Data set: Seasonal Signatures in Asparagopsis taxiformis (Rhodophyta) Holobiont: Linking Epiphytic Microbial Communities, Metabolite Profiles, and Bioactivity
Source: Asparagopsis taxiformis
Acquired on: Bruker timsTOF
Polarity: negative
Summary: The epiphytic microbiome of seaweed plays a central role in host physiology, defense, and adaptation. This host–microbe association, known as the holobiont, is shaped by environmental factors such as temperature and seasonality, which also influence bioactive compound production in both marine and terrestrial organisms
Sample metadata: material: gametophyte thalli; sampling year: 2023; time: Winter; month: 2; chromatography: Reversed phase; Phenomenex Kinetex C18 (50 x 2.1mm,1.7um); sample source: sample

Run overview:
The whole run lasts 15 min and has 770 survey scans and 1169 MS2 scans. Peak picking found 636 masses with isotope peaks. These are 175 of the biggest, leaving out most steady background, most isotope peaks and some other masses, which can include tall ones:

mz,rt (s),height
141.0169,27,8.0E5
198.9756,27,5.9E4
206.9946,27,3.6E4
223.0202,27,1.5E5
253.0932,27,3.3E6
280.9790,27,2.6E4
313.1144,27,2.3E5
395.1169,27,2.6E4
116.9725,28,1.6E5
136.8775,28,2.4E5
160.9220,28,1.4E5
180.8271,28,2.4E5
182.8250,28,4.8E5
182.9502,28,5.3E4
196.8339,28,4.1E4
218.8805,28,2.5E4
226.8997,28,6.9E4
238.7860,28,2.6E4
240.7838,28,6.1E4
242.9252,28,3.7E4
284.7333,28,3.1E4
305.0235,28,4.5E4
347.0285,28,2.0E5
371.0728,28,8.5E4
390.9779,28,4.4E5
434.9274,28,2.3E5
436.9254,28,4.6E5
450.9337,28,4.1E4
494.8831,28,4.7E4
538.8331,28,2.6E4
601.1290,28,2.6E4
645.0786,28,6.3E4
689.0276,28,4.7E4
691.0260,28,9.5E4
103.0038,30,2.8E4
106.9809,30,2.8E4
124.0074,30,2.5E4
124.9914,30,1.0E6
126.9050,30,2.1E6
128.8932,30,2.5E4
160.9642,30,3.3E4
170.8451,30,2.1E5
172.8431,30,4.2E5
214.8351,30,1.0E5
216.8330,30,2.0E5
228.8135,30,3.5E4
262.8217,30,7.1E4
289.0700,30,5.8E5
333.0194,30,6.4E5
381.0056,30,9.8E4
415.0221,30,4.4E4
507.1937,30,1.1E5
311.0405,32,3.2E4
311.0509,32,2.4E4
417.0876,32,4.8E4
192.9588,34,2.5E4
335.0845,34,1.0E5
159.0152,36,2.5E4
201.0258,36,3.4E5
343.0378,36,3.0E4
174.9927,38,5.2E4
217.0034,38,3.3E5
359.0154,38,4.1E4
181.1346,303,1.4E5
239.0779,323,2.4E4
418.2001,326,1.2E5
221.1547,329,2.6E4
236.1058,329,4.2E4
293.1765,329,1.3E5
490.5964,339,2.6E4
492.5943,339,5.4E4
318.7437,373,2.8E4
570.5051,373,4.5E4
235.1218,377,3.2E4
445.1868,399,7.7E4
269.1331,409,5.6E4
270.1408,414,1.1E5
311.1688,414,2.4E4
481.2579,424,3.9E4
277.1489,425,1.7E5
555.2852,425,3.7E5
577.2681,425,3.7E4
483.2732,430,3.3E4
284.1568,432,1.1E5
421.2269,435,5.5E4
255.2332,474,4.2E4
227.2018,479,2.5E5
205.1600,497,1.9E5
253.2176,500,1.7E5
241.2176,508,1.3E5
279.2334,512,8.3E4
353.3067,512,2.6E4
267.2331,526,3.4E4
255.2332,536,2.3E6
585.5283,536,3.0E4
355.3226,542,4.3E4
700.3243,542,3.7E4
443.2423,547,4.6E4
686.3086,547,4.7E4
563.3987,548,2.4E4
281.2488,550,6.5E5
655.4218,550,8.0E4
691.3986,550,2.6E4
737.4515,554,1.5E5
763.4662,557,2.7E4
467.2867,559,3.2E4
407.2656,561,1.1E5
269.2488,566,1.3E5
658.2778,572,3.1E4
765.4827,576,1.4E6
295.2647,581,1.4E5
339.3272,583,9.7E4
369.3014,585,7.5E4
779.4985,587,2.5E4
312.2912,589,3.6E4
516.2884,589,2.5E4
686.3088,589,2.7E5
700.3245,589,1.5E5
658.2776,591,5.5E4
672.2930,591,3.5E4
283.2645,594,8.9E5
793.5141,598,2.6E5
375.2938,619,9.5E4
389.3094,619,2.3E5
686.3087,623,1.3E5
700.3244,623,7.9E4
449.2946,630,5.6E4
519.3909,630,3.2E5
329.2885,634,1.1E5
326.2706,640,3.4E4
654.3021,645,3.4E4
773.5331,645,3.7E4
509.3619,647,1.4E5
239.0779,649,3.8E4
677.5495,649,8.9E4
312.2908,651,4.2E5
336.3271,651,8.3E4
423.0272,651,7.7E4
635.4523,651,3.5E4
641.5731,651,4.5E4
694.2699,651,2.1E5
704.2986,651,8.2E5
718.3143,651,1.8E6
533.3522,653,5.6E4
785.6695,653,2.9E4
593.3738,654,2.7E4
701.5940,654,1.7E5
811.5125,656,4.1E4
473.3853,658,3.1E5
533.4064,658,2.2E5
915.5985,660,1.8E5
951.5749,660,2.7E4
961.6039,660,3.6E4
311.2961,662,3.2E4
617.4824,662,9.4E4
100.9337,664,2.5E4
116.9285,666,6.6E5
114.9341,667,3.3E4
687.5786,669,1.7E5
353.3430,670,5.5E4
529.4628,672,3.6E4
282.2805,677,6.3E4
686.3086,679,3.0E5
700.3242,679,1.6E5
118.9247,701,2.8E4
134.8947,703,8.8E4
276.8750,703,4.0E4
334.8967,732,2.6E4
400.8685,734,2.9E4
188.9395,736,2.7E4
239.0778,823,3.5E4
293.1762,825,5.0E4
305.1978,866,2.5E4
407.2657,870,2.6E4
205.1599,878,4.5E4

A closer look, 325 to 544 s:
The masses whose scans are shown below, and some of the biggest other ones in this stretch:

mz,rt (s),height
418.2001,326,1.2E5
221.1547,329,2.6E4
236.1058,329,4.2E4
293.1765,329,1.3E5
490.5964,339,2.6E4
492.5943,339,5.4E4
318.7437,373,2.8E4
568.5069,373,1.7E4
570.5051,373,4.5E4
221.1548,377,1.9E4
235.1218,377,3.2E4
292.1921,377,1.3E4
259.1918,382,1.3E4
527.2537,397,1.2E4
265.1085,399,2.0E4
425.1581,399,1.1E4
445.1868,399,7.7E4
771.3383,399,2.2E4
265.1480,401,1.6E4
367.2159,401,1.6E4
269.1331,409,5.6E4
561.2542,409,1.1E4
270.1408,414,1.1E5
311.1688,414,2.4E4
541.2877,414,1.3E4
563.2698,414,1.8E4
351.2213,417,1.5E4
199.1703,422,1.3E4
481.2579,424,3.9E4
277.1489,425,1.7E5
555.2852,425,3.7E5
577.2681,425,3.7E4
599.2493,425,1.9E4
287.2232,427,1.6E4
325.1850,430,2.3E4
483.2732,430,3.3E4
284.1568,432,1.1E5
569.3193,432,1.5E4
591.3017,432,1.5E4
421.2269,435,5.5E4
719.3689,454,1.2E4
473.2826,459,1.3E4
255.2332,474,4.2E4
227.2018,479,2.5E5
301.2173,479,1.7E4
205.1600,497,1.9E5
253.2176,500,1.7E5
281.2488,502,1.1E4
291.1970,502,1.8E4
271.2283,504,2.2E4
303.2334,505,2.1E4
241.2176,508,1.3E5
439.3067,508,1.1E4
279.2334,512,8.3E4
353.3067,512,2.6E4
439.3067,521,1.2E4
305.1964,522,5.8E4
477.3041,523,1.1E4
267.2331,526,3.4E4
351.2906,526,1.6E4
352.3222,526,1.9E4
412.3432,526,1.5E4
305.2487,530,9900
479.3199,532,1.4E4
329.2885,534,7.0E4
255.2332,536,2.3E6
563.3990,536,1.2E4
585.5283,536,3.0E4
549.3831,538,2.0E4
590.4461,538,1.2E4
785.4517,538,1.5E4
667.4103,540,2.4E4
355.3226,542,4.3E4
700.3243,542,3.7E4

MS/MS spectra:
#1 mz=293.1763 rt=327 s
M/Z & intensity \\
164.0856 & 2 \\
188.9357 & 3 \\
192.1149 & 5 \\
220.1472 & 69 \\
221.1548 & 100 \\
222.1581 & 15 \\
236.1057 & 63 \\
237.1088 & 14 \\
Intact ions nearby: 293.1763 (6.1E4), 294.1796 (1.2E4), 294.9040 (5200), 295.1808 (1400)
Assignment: Composition C17H25O4-; not identified further. (p = 1.00).
Assigned peaks:
- 220.1472: C14H20O2-•
- 221.1548: C14H21O2- (C3H4O2 lost)
- 236.1057: C13H16O4-•

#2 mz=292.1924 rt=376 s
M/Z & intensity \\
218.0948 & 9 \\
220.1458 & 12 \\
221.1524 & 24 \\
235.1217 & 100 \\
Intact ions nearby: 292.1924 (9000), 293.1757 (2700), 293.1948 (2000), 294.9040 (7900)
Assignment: C17H26NO3-; most likely C17H27NO3 as [M-H]-. No structure assigned. (p = 0.97).
Assigned peaks:
- 235.1217: C13H17NO3-•

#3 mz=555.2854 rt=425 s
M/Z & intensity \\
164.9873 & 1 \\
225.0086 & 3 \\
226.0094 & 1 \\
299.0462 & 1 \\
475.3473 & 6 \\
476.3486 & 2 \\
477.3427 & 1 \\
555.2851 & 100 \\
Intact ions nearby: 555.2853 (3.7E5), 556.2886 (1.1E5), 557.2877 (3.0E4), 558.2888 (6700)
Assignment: C25H47O11S-; most likely C25H48O11S as [M-H]-. No structure assigned.

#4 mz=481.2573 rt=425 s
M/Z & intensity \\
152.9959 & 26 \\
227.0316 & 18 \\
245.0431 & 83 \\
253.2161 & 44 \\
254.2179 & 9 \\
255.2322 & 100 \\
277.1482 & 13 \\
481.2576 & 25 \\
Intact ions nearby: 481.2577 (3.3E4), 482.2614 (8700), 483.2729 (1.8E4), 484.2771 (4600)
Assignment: LPG 16:1, C22H43O9P, [M-H]-; lysophosphatidylglycerol by its class-specific fragments.
Assigned peaks:
- 152.9959: C3H6O5P-
- 245.0431: C6H14O8P-
- 255.2322: C16H31O2-
- 481.2576: precursor

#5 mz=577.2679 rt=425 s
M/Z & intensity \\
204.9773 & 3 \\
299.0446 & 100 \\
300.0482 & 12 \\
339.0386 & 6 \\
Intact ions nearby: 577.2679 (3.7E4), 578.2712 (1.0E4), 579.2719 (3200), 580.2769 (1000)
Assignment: Appears at about the same time as scan 3, and together they fit one molecule, C25H48O11S, as [M-H]- there and [M+Na-2H]- here. Tentatively the lipid SQMG 16:0 (C25H48O11S, [M+Na-2H]-). This ion alone may not settle the call. (p = 0.67).
Assigned peaks:
- 299.0446: C9H15O9S-
- 339.0386: C11H15O10S-

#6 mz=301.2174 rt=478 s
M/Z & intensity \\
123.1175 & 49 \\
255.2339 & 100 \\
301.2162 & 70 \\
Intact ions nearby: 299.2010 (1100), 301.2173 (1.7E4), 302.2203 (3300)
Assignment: Composition C20H29O2-; not identified further. A better scan would help confirm this.

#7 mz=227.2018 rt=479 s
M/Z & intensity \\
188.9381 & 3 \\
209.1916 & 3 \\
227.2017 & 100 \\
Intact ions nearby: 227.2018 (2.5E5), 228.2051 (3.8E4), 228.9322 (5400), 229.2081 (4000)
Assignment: C14H27O2-; most likely C14H28O2 as [M-H]-. No structure assigned.

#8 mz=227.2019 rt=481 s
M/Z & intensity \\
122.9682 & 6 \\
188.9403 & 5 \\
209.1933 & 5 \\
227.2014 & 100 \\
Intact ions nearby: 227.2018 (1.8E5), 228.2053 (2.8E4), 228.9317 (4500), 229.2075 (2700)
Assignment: Composition C14H27O2-; not identified further. A better scan would help confirm this.

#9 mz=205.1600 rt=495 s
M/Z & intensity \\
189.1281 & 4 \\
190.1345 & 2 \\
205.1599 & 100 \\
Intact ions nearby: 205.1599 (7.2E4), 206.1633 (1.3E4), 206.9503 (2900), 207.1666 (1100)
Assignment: Tentatively 2,4-di-tert-Butylphenol, CC(C)(C)c1ccc(O)c(C(C)(C)C)c1 (C14H22O, [M-H]-). (p = 0.54).
Candidates for C14H22O [M-H]-, with the chance of each:
- 2,4-di-tert-Butylphenol, CC(C)(C)c1ccc(O)c(C(C)(C)C)c1, p=0.54
- 2,6-Di-tert-butylphenol, CC(C)(C)c1cccc(C(C)(C)C)c1O, p=0.09
- 2,5-Di-tert-butylphenol, CC(C)(C)c1ccc(C(C)(C)C)c(O)c1, p=0.06
- something else, p=0.31
Assigned peaks:
- 189.1281: C13H17O- (CH4 lost)
- 205.1599: precursor

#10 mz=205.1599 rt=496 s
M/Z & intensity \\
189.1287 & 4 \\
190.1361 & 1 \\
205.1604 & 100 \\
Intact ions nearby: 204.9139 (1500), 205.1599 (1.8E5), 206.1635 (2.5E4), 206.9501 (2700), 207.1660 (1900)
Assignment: Tentatively 2,4-di-tert-Butylphenol, CC(C)(C)c1ccc(O)c(C(C)(C)C)c1 (C14H22O, [M-H]-). (p = 0.54).
Candidates for C14H22O [M-H]-, with the chance of each:
- 2,4-di-tert-Butylphenol, CC(C)(C)c1ccc(O)c(C(C)(C)C)c1, p=0.54
- 2,6-Di-tert-butylphenol, CC(C)(C)c1cccc(C(C)(C)C)c1O, p=0.09
- 2,5-Di-tert-butylphenol, CC(C)(C)c1ccc(C(C)(C)C)c(O)c1, p=0.06
- something else, p=0.31
Assigned peaks:
- 189.1287: C13H17O- (CH4 lost)
- 190.1361: C13H18O-•
- 205.1604: precursor

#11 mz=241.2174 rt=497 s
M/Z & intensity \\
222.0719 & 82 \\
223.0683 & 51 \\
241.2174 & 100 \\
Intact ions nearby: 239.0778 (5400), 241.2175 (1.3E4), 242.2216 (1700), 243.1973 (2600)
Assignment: Tentative composition C15H29O2-. Some main peaks are unassigned, so the spectrum may be mixed.

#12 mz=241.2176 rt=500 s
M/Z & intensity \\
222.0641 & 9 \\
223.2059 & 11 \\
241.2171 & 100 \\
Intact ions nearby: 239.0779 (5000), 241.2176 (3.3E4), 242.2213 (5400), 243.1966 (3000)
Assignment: Tentative composition C15H29O2-. A better scan would help confirm this. (p = 0.79).
Candidates for C15H30O2 [M-H]-, with the chance of each:
- Pentadecanoic acid, CCCCCCCCCCCCCCC(=O)O, p=0.11
- something else, p=0.89
Assigned peaks:
- 223.2059: C15H27O- (H2O lost)
- 241.2171: precursor

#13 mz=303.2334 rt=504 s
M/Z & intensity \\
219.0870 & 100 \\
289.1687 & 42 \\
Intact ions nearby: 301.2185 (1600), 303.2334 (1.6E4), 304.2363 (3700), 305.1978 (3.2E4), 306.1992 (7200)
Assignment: Tentative composition C20H31O2-. Some main peaks are unassigned, so the spectrum may be mixed.

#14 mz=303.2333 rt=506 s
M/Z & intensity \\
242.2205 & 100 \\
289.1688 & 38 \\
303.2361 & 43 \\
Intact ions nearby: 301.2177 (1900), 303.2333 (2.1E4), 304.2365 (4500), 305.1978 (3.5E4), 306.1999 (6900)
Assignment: Composition C20H31O2-; not identified further. A better scan would help confirm this. Some main peaks are unassigned, so the spectrum may be mixed.

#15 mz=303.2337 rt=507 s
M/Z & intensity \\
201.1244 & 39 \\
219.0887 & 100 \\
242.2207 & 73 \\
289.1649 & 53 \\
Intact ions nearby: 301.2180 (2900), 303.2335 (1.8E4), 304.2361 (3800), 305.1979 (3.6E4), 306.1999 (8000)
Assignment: Tentative composition C20H31O2-. Some main peaks are unassigned, so the spectrum may be mixed.

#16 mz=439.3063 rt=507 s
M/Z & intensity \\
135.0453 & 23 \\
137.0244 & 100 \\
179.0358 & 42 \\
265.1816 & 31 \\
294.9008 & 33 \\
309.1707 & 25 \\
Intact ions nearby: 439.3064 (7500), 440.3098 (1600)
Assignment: C25H43O6-; most likely C25H44O6 as [M-H]-. No structure assigned. (p = 0.86).
Assigned peaks:
- 135.0453: C8H7O2-
- 137.0244: C7H5O3-
- 179.0358: C9H7O4-
- 265.1816: C16H25O3-
- 309.1707: C17H25O5-

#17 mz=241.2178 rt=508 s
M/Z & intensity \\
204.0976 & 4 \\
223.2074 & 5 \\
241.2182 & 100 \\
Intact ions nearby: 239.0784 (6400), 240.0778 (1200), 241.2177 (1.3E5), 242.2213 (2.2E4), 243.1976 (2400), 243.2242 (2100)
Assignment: C15H29O2-; most likely C15H30O2 as [M-H]-. No structure assigned. A better scan would help confirm this. (p = 0.72).
Candidates for C15H30O2 [M-H]-, with the chance of each:
- Pentadecanoic acid, CCCCCCCCCCCCCCC(=O)O, p=0.11
- 7,11-dimethyltridecanoic acid, CCC(C)CCCC(C)CCCCCC(=O)O, p=0.07
- 8,12-dimethyltridecanoic acid, CC(C)CCCC(C)CCCCCCC(=O)O, p=0.06
- something else, p=0.76
Assigned peaks:
- 223.2074: C15H27O- (H2O lost)
- 241.2182: precursor

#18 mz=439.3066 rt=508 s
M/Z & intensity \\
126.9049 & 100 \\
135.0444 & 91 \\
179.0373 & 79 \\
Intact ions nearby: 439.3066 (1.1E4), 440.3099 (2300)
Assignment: Composition C25H43O6-; not identified further. A better scan would help confirm this. Some main peaks are unassigned, so the spectrum may be mixed.

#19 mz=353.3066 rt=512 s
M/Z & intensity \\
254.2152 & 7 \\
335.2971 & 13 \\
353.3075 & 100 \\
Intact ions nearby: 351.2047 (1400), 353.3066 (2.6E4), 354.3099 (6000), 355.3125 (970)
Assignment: C22H41O3-; most likely C22H42O3 as [M-H]-. No structure assigned. A better scan would help confirm this. (p = 0.92).
Assigned peaks:
- 335.2971: C22H39O2- (H2O lost)
- 353.3075: precursor

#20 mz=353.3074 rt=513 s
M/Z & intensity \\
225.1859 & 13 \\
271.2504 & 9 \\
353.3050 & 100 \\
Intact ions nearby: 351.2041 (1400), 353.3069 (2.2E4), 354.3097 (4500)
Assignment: Composition C22H41O3-; not identified further. A better scan would help confirm this. (p = 0.97).
Assigned peaks:
- 225.1859: C14H25O2-
- 353.3050: precursor

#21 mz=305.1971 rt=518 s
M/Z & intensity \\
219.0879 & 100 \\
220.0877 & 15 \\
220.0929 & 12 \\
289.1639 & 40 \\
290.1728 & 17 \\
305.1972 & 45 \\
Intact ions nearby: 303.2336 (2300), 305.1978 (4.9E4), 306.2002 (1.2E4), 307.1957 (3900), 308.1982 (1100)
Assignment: Tentative composition C15H29O6-. A better scan would help confirm this. (p = 0.79).
Assigned peaks:
- 219.0879: C9H15O6- (C6H14 lost)
- 305.1972: precursor

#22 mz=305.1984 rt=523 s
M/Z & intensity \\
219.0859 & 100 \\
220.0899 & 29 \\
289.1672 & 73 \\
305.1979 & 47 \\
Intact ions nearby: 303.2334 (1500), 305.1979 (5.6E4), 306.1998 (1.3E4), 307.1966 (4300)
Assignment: Tentative composition C15H29O6-. A better scan would help confirm this.

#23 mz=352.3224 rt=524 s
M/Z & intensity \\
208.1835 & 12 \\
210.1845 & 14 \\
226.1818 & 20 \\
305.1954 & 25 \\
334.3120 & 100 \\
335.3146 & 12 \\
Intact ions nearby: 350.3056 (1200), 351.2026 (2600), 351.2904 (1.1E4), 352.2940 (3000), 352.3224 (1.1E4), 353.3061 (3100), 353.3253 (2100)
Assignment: C22H42NO2-; most likely C22H43NO2 as [M-H]-. No structure assigned. (p = 0.89).
Assigned peaks:
- 226.1818: C13H24NO2-
- 334.3120: C22H40NO- (H2O lost)

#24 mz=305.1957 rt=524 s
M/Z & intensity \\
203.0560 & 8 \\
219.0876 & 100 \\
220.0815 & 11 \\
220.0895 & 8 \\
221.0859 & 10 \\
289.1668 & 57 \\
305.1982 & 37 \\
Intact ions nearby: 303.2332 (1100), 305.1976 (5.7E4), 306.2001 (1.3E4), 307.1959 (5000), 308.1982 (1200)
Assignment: Tentative composition C15H29O6-. A better scan would help confirm this. (p = 0.78).
Assigned peaks:
- 219.0876: C9H15O6- (C6H14 lost)
- 289.1668: C14H25O6- (CH4 lost)
- 305.1982: precursor

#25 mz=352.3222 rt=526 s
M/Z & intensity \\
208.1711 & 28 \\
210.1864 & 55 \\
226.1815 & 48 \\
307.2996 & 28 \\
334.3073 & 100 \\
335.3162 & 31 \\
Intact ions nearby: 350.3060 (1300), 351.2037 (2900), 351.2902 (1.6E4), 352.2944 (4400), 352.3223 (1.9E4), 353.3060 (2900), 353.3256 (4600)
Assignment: C22H42NO2-; most likely C22H43NO2 as [M-H]-. No structure assigned. (p = 0.85).
Assigned peaks:
- 208.1711: C13H22NO-
- 210.1864: C13H24NO-
- 226.1815: C13H24NO2-
- 307.2996: C21H39O- (CH3NO lost)

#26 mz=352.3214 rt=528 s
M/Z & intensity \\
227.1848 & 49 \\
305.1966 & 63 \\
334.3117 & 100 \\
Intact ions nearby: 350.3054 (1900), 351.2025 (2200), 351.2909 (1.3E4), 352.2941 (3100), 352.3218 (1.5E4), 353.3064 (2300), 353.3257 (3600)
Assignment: C22H42NO2-; most likely C22H43NO2 as [M-H]-. No structure assigned.

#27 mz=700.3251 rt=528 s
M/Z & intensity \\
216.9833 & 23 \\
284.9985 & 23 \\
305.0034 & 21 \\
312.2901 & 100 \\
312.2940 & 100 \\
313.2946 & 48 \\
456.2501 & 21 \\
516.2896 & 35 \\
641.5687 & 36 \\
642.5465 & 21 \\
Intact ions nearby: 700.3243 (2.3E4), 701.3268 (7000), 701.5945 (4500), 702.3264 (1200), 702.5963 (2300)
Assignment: Formula: undetermined. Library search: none.

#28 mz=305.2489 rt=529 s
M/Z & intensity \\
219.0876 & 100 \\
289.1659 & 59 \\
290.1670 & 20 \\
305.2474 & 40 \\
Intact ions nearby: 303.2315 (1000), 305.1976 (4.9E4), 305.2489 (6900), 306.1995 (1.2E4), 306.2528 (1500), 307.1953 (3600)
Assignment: Tentative composition C20H33O2-. A better scan would help confirm this. Some main peaks are unassigned, so the spectrum may be mixed. The spectrum may be mixed.

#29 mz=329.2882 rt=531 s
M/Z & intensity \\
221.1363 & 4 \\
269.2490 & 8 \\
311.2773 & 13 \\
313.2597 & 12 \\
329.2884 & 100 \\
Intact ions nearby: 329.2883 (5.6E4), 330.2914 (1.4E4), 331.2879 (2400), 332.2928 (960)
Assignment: Tentative composition C20H41OS-. A better scan would help confirm this.

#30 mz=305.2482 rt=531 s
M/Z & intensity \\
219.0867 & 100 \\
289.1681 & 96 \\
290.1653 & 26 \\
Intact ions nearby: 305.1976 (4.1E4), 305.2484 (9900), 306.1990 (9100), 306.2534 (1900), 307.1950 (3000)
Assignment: Tentative composition C20H33O2-. A better scan would help confirm this. Some main peaks are unassigned, so the spectrum may be mixed. The spectrum may be mixed.

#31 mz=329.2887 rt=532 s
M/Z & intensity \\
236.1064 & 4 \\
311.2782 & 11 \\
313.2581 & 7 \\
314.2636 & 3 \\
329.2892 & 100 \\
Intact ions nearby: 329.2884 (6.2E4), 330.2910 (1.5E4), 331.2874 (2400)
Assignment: Tentative composition C20H41OS-. A better scan would help confirm this. (p = 0.77).
Assigned peaks:
- 311.2782: C20H39S- (H2O lost)
- 313.2581: C19H37OS- (CH4 lost)
- 329.2892: precursor

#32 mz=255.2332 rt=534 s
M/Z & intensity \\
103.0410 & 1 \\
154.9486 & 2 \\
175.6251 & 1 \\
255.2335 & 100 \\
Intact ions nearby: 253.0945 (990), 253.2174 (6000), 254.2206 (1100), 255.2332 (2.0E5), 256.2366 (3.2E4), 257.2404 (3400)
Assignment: Composition C16H31O2-; not identified further. A better scan would help confirm this.

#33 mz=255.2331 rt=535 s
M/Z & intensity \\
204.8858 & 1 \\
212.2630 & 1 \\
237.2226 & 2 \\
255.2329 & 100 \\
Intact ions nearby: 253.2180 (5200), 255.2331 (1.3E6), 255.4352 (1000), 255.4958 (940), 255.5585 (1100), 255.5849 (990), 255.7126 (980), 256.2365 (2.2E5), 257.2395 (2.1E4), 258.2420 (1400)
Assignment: C16H31O2-; most likely C16H32O2 as [M-H]-. No structure assigned. (p = 0.73).
Assigned peaks:
- 237.2226: C16H29O- (H2O lost)
- 255.2329: precursor

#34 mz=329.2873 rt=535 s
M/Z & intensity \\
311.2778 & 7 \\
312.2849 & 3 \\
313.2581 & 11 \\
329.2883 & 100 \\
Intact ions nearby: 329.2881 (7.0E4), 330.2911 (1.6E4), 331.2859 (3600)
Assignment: Tentative composition C20H41OS-. A better scan would help confirm this. (p = 0.79).
Assigned peaks:
- 311.2778: C20H39S- (H2O lost)
- 313.2581: C19H37OS- (CH4 lost)
- 329.2883: precursor

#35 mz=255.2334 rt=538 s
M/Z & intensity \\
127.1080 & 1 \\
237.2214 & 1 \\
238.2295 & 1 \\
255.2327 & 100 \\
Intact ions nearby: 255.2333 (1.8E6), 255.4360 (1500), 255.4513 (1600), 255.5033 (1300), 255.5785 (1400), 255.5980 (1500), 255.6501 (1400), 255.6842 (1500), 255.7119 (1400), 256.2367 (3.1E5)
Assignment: Composition C16H31O2-; not identified further.

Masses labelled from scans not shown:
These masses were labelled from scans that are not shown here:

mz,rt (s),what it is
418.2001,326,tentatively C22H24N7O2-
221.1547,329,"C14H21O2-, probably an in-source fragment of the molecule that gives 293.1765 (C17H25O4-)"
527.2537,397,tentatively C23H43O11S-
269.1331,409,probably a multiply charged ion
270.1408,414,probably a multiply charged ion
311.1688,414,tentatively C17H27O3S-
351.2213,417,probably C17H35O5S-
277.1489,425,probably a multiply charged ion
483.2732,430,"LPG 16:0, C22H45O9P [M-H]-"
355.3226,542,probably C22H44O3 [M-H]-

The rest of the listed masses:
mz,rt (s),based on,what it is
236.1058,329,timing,probably an in-source fragment of the molecule that gives 293.1765 (C17H25O4-)
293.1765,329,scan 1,C17H25O4-
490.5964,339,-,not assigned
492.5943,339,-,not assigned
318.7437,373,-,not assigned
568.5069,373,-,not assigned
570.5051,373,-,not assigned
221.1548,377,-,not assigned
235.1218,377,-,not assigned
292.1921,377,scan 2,probably C17H27NO3 [M-H]-
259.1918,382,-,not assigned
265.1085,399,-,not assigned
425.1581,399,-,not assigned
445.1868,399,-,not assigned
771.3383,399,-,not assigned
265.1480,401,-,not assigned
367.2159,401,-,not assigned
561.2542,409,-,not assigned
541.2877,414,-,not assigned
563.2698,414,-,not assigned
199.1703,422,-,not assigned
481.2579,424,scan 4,"LPG 16:1, C22H43O9P [M-H]-"
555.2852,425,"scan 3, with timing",probably [M-H]- of the molecule that gives 577.2681 (tentatively SQMG 16:0)
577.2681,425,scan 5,"tentatively SQMG 16:0, C25H48O11S [M+Na-2H]-"
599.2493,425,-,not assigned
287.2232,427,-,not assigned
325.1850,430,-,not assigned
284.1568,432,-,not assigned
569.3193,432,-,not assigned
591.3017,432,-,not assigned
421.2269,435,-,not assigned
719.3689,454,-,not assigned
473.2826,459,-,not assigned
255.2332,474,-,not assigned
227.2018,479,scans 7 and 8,probably C14H28O2 [M-H]-
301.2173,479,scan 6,probably C20H29O2-
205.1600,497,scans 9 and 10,"tentatively 2,4-di-tert-Butylphenol, C14H22O [M-H]-, usually a lab contaminant"
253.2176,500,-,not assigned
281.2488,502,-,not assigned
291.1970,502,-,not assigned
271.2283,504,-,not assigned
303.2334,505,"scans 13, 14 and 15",tentatively C20H31O2- (the spectrum may be mixed)
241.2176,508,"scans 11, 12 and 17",probably C15H30O2 [M-H]-
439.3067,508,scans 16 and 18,probably C25H44O6 [M-H]-
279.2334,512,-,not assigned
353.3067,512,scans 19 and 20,probably C22H42O3 [M-H]-
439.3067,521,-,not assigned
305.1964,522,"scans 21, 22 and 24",tentatively C15H29O6-
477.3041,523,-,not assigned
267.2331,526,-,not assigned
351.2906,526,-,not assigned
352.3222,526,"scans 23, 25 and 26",probably C22H43NO2 [M-H]-
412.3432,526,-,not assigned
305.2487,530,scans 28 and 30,tentatively C20H33O2- (the spectrum may be mixed)
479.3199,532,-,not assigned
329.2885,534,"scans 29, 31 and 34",tentatively C20H41OS-
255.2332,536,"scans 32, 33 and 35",probably C16H32O2 [M-H]-
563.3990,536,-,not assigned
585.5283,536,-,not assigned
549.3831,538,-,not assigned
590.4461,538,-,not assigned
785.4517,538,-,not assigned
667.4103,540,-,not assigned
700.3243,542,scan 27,not assigned

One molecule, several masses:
- At 425 s, 2 masses probably come from one molecule, tentatively SQMG 16:0 (C25H48O11S): 577.2681 [M+Na-2H]- and 555.2852 [M-H]-.